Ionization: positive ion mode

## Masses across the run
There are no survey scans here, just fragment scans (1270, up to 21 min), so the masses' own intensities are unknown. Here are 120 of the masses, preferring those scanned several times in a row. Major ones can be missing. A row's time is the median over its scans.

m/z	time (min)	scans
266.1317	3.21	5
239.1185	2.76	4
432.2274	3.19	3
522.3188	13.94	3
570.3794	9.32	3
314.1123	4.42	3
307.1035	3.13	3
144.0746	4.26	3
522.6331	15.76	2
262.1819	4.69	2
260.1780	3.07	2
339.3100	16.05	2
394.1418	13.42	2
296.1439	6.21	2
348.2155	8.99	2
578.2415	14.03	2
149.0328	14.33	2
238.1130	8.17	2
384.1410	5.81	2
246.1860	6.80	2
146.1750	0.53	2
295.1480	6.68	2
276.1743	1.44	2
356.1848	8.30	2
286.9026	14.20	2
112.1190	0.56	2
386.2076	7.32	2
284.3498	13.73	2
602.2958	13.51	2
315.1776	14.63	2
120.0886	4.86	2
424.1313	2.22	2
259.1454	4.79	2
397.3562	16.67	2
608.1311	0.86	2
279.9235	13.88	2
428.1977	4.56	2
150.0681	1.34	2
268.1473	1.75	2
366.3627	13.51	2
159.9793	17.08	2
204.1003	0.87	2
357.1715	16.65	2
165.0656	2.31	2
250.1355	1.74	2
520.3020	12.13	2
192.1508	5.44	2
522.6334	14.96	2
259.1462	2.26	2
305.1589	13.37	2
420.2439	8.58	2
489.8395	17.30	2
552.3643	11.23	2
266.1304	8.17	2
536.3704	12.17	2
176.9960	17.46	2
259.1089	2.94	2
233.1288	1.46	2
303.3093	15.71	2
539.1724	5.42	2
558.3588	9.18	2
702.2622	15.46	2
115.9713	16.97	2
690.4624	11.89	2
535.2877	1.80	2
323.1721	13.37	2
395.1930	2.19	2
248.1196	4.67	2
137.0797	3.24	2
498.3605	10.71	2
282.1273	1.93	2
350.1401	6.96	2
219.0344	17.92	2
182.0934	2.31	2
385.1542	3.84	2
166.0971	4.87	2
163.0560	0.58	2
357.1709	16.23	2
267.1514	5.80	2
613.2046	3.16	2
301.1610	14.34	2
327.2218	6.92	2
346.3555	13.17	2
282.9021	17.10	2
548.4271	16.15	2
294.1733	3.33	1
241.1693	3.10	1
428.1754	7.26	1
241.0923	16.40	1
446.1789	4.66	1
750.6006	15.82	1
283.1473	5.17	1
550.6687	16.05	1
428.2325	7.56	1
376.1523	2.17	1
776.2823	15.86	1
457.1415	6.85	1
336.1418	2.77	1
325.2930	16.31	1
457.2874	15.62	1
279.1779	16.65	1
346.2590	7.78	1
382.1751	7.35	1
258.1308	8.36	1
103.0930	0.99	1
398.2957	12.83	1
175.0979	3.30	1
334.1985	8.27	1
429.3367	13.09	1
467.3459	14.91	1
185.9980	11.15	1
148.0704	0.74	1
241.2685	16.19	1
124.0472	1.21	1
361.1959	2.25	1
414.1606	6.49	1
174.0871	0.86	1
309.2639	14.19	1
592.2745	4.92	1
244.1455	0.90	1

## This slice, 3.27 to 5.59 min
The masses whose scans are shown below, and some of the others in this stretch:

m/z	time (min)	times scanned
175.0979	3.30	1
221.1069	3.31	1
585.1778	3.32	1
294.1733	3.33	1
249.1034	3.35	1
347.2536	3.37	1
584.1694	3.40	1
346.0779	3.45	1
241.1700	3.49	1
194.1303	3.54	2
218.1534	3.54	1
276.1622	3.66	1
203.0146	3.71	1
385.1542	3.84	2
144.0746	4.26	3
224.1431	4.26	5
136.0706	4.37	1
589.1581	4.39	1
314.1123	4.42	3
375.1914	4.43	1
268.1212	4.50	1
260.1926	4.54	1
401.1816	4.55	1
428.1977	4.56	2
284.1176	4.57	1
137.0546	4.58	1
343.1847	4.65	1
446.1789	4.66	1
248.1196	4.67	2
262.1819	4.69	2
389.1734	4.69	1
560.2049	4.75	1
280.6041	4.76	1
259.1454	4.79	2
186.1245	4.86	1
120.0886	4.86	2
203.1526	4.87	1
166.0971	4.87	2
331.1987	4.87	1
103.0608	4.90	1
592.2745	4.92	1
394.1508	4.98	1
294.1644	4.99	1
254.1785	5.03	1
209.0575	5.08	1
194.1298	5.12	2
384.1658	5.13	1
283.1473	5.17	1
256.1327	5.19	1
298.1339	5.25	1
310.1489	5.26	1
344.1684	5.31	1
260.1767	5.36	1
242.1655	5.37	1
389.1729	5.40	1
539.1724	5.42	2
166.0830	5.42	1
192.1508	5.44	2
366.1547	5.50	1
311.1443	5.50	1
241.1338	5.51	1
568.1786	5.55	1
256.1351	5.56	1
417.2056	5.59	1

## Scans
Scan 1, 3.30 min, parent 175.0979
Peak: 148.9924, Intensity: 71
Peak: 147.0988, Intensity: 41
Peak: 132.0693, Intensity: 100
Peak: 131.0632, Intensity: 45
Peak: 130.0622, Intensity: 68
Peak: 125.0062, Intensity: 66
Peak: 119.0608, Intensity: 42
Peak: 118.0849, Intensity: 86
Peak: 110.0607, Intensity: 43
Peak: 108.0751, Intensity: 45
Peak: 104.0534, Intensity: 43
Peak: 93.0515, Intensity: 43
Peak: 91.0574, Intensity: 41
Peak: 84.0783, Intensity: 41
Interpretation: No annotation.

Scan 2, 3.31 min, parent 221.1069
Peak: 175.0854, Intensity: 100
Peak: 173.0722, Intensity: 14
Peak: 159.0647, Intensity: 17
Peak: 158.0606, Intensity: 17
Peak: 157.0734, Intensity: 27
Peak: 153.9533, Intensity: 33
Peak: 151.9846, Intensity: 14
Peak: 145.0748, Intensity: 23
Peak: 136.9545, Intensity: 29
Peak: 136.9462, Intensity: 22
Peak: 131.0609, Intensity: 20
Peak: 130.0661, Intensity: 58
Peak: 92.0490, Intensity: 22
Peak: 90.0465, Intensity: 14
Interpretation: Unknown.

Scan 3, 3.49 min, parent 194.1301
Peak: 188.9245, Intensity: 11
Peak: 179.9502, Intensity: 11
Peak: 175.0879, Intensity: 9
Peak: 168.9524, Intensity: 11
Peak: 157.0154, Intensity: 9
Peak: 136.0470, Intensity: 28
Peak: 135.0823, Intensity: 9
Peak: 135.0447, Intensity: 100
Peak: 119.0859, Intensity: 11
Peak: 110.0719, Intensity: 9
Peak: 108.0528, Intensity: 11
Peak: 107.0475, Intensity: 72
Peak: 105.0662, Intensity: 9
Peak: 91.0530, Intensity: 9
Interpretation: Ion formula probably C10H16N3O+. The call may need more than this one scan. Some main peaks are unassigned, so the spectrum may be mixed.

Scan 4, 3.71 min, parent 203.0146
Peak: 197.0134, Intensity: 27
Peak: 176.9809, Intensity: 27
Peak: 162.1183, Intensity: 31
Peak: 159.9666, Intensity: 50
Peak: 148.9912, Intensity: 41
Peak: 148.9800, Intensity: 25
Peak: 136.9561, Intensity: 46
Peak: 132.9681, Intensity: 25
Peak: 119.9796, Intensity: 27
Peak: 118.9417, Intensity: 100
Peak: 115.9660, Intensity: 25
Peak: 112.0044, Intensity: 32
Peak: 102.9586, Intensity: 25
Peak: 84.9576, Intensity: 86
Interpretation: Neutral losses: 3 H2O to 148.9800. Small ions: 112.0044 C4H2NO3+.

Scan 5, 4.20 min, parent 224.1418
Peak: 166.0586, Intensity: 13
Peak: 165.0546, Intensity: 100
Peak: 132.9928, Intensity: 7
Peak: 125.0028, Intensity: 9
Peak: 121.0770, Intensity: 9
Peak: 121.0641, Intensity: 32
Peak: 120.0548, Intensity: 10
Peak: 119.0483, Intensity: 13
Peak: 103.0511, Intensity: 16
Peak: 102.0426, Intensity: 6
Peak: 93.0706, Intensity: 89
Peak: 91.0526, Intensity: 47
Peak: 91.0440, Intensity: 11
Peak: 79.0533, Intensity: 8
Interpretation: Tentative formulas, best first: C11H18N3O2+, score 0.23. Small ions: 93.0706 C7H9+.

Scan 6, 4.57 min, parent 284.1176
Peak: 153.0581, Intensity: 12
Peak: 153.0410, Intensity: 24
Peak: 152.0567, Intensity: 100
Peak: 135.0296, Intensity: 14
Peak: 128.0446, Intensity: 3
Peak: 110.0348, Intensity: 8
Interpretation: Not annotated.

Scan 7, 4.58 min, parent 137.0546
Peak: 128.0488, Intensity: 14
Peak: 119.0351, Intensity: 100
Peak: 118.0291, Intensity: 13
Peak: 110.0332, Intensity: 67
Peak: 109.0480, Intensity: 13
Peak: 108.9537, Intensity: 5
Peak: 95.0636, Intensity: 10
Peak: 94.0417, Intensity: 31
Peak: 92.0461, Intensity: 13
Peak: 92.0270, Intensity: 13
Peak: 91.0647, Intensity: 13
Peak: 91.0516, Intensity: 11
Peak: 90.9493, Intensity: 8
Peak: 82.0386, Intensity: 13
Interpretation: Small ions: 109.0480 C3H9O4+.

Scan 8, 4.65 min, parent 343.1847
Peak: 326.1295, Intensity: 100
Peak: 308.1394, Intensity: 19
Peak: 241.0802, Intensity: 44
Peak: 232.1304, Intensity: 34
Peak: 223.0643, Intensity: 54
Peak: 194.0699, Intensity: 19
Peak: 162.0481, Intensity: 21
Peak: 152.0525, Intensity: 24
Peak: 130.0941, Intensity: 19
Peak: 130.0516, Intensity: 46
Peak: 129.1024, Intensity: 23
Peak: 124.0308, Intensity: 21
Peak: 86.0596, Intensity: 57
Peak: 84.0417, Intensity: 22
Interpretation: Small ions: 86.0596 C4H8NO+.

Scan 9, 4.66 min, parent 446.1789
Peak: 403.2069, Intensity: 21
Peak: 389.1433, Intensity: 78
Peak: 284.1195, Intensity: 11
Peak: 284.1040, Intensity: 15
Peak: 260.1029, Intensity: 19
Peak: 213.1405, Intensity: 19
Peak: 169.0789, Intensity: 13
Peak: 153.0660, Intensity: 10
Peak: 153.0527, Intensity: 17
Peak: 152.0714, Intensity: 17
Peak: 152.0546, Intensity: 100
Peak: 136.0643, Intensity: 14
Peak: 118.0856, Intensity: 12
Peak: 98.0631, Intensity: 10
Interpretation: Neutral losses: C6H10O5 to 284.1195. Small ions: 118.0856 C5H12NO2+.

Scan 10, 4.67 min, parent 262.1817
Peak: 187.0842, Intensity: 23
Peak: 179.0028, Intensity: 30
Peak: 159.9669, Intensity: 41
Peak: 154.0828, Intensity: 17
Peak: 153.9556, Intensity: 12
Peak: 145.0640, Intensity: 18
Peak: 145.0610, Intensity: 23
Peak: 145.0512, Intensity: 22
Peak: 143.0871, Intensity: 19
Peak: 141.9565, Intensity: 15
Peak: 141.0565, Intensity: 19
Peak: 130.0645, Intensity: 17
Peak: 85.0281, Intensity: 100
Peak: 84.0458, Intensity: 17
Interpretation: Small ions: 84.0458 C4H6NO+. Often a marker: 84.0458 (glutamate or glutamine fragment); isomers are possible.

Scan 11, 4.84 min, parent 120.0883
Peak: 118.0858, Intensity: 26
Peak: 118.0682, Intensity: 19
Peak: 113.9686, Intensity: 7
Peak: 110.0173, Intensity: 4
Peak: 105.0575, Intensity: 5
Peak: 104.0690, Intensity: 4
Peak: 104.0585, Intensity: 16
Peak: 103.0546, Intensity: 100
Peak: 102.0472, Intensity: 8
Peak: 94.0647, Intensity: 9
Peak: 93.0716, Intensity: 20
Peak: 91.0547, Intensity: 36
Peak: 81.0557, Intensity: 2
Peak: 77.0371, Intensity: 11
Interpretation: Unknown.

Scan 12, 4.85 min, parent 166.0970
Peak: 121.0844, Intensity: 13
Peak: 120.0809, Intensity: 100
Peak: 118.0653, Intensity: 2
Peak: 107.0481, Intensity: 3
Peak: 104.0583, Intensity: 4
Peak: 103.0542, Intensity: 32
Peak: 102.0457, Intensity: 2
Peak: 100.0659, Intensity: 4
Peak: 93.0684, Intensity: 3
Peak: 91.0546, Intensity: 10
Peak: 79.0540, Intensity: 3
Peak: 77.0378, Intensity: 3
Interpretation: Ion formula probably C8H12N3O+. A better scan would help confirm this.

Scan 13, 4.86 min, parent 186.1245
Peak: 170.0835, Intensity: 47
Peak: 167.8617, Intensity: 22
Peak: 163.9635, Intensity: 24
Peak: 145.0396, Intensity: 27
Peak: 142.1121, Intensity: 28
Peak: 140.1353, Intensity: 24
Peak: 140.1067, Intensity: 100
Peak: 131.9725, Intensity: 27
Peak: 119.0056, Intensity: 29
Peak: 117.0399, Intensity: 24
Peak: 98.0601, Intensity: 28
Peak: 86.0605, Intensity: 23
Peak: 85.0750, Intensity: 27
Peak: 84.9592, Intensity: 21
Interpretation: Small ions: 86.0605 C4H8NO+, 85.0750 C4H9N2+.

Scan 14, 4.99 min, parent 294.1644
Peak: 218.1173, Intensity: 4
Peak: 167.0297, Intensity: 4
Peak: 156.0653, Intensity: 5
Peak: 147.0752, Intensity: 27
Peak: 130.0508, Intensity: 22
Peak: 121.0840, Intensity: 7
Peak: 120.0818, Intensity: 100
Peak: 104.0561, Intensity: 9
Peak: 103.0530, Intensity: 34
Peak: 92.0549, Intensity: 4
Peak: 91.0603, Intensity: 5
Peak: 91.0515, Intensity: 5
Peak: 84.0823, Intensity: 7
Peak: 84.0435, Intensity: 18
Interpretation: Ion formula probably C18H20N3O+. A better scan would help confirm this. (p = 0.68).
Assigned peaks: 84.0435 C4H6NO+; 84.0823 C5H10N+; 103.0530 C8H7+ (C10H13N3O lost); 120.0818 C8H10N+ (C10H10N2O lost)

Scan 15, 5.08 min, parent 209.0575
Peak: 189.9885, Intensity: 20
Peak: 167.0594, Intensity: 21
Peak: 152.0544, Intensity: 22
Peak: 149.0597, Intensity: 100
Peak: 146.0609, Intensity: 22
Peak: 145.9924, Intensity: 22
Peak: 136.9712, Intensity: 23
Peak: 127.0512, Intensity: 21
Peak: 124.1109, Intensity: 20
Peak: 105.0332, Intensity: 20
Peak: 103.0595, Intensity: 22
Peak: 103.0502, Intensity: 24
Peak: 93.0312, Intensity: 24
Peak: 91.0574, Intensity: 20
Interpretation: Tentative formulas, best first: C9H9N2O4+, score 0.28.

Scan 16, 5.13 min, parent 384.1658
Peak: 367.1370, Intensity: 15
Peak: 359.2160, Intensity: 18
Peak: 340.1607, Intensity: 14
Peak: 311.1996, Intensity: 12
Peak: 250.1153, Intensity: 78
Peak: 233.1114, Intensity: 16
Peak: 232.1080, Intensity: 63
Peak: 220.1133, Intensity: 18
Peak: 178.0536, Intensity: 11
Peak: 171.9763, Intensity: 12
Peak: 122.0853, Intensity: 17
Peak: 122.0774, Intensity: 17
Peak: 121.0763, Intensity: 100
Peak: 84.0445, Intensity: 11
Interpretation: Neutral losses: NH3 to 367.1370.

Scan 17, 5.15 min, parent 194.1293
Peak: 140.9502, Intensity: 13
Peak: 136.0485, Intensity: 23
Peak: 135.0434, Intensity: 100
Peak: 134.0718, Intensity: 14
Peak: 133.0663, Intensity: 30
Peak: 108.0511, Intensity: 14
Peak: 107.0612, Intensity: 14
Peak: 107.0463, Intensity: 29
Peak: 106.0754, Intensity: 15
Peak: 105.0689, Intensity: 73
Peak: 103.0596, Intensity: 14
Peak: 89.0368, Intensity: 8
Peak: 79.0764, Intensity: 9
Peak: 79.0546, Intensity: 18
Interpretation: Ion formula probably C10H16N3O+. A better scan would help confirm this.

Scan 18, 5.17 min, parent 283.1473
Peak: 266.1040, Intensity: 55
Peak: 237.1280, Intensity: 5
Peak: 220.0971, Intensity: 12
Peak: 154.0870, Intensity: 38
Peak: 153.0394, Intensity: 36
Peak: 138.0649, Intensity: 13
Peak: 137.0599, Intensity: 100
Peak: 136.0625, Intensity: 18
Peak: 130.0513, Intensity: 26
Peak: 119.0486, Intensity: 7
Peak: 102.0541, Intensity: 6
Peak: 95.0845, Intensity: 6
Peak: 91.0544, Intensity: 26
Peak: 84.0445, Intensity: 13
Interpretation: Likely formula C17H18N2O2 ([M+H]+, ion C17H19N2O2+). (p = 0.79).
Ranked candidates for C17H18N2O2 [M+H]+: Oc1ccc(CCNCc2c[nH]c3ccccc23)cc1O, p=10%; none of these, p=90%
Assigned peaks: 84.0445 C4H6NO+ (C13H13NO lost); 91.0544 C7H7+ (C10H12N2O2 lost); 95.0845 C7H11+ (C10H8N2O2 lost); 102.0541 C4H8NO2+ (C13H11N lost); 119.0486 C8H7O+ (C9H12N2O lost); 137.0599 C8H9O2+ (C9H10N2 lost); 154.0870 C8H12NO2+ (C9H7N lost)

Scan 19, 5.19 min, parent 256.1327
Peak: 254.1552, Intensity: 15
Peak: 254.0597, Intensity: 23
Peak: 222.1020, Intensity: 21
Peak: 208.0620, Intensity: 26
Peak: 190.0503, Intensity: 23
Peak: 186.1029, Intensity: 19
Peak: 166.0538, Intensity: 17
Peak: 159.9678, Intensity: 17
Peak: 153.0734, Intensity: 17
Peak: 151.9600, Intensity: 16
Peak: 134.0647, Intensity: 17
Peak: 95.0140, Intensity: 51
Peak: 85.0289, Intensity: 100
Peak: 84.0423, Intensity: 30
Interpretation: Ion formula probably C16H18NO2+. A better scan would help confirm this. Some main peaks are unassigned, so the spectrum may be mixed.

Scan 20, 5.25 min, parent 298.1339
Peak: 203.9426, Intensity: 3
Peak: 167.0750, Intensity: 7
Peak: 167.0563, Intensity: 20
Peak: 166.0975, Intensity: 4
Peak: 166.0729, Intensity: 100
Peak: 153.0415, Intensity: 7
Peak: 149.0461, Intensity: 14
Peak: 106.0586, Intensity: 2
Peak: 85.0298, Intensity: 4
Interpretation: Tentative formulas, best first: C11H24NO6S+, score 0.15; C14H20NO6+, score 0.13.

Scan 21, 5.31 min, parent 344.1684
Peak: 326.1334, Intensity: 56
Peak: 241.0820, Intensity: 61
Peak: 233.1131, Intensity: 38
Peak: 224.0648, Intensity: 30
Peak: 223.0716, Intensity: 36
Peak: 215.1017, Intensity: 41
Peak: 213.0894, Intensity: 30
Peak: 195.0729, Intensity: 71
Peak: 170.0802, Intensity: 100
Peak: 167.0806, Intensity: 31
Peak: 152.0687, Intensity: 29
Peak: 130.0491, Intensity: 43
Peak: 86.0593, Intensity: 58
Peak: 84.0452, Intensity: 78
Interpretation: Small ions: 86.0593 C4H8NO+, 84.0452 C4H6NO+. Often a marker: 84.0452 (glutamate or glutamine fragment); isomers are possible.

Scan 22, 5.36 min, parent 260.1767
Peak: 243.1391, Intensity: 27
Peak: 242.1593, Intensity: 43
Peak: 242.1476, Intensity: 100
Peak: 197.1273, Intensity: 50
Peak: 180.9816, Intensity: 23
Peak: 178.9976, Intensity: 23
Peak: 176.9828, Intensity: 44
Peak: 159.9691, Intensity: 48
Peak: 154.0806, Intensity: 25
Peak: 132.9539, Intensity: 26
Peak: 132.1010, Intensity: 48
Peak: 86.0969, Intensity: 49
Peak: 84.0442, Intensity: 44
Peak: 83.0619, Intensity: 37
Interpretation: Ion formula probably C15H22N3O+. Some main peaks are unassigned, so the spectrum may be mixed.

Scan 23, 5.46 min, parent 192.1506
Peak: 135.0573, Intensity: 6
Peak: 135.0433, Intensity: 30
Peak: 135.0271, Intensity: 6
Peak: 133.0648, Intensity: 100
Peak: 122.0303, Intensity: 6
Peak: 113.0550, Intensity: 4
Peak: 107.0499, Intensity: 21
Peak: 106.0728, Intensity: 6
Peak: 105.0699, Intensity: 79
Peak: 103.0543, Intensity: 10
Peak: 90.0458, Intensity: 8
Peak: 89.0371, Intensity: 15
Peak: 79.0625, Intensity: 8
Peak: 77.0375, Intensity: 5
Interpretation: Tentative formulas, best first: C11H18N3+, score 0.21.

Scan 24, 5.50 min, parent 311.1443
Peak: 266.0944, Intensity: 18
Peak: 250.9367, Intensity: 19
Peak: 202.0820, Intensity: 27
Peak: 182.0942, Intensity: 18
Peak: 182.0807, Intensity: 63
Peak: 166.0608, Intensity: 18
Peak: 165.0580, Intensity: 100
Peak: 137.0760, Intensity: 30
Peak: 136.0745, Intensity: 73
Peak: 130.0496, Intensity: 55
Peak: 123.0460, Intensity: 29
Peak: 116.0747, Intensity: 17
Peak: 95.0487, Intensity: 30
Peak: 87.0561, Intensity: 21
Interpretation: Small ions: 87.0561 C3H7N2O+.

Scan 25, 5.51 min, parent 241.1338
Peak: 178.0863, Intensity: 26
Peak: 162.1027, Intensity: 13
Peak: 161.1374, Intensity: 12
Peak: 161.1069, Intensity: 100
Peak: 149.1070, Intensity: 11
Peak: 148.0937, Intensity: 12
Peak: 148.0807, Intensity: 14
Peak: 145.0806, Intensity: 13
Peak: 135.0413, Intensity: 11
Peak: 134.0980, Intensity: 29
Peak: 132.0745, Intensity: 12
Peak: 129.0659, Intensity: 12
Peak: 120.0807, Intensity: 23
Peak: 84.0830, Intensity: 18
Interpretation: Tentative formulas, best first: C15H17N2O+, score 0.29.

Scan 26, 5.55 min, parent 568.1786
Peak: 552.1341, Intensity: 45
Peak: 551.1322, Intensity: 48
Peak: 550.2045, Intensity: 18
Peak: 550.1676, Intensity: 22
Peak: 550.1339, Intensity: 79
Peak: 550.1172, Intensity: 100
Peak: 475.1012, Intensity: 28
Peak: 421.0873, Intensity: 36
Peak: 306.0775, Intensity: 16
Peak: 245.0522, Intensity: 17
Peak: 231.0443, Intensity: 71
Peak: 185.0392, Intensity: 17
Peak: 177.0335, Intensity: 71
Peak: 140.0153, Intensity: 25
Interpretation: Neutral losses: H2O to 550.1676.

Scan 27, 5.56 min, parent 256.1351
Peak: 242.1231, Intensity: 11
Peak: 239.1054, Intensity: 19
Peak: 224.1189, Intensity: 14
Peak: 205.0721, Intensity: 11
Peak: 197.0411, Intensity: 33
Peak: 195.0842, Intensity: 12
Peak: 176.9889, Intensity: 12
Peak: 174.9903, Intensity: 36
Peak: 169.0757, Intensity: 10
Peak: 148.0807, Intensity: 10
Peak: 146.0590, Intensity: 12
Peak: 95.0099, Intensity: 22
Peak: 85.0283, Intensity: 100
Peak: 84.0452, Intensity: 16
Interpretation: Ion formula probably C16H18NO2+.

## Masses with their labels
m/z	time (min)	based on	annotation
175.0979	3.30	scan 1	unknown
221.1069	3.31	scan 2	unknown
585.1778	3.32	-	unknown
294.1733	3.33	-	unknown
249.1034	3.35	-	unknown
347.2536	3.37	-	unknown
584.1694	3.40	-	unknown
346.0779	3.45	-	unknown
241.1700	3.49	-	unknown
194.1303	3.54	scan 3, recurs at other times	tentatively C10H16N3O+ (the spectrum may be mixed) (perhaps background, or a peak's tail)
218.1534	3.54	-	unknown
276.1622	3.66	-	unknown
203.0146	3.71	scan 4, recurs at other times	unknown (perhaps background, or a peak's tail)
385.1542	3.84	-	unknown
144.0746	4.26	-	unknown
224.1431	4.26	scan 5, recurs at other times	unknown (perhaps background, or a peak's tail)
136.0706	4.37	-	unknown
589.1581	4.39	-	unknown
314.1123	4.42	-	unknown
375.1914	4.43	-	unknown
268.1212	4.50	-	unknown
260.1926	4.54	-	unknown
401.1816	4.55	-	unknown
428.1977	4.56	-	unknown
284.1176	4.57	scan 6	unknown
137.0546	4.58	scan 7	unknown
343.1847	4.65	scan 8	unknown
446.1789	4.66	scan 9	unknown
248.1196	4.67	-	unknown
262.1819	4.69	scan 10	unknown
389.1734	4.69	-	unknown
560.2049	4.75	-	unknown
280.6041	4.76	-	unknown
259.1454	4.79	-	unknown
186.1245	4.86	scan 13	unknown
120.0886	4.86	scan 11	unknown
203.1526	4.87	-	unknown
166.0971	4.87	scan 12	tentatively C8H12N3O+
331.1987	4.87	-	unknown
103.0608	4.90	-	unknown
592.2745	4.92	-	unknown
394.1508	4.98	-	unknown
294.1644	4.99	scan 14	tentatively C18H20N3O+
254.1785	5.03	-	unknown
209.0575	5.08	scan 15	unknown
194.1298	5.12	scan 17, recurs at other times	tentatively C10H16N3O+ (perhaps background, or a peak's tail)
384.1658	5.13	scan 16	unknown
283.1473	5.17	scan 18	probably C17H18N2O2 [M+H]+
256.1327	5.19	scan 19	tentatively C16H18NO2+ (the spectrum may be mixed)
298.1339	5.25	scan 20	unknown
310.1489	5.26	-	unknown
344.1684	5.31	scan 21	unknown
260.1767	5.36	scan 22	tentatively C15H22N3O+ (the spectrum may be mixed)
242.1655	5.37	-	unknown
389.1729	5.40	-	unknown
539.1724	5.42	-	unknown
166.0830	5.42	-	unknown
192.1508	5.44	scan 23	unknown
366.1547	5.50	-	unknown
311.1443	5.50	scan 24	unknown
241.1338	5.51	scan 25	unknown
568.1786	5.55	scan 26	unknown
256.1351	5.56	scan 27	tentatively C16H18NO2+
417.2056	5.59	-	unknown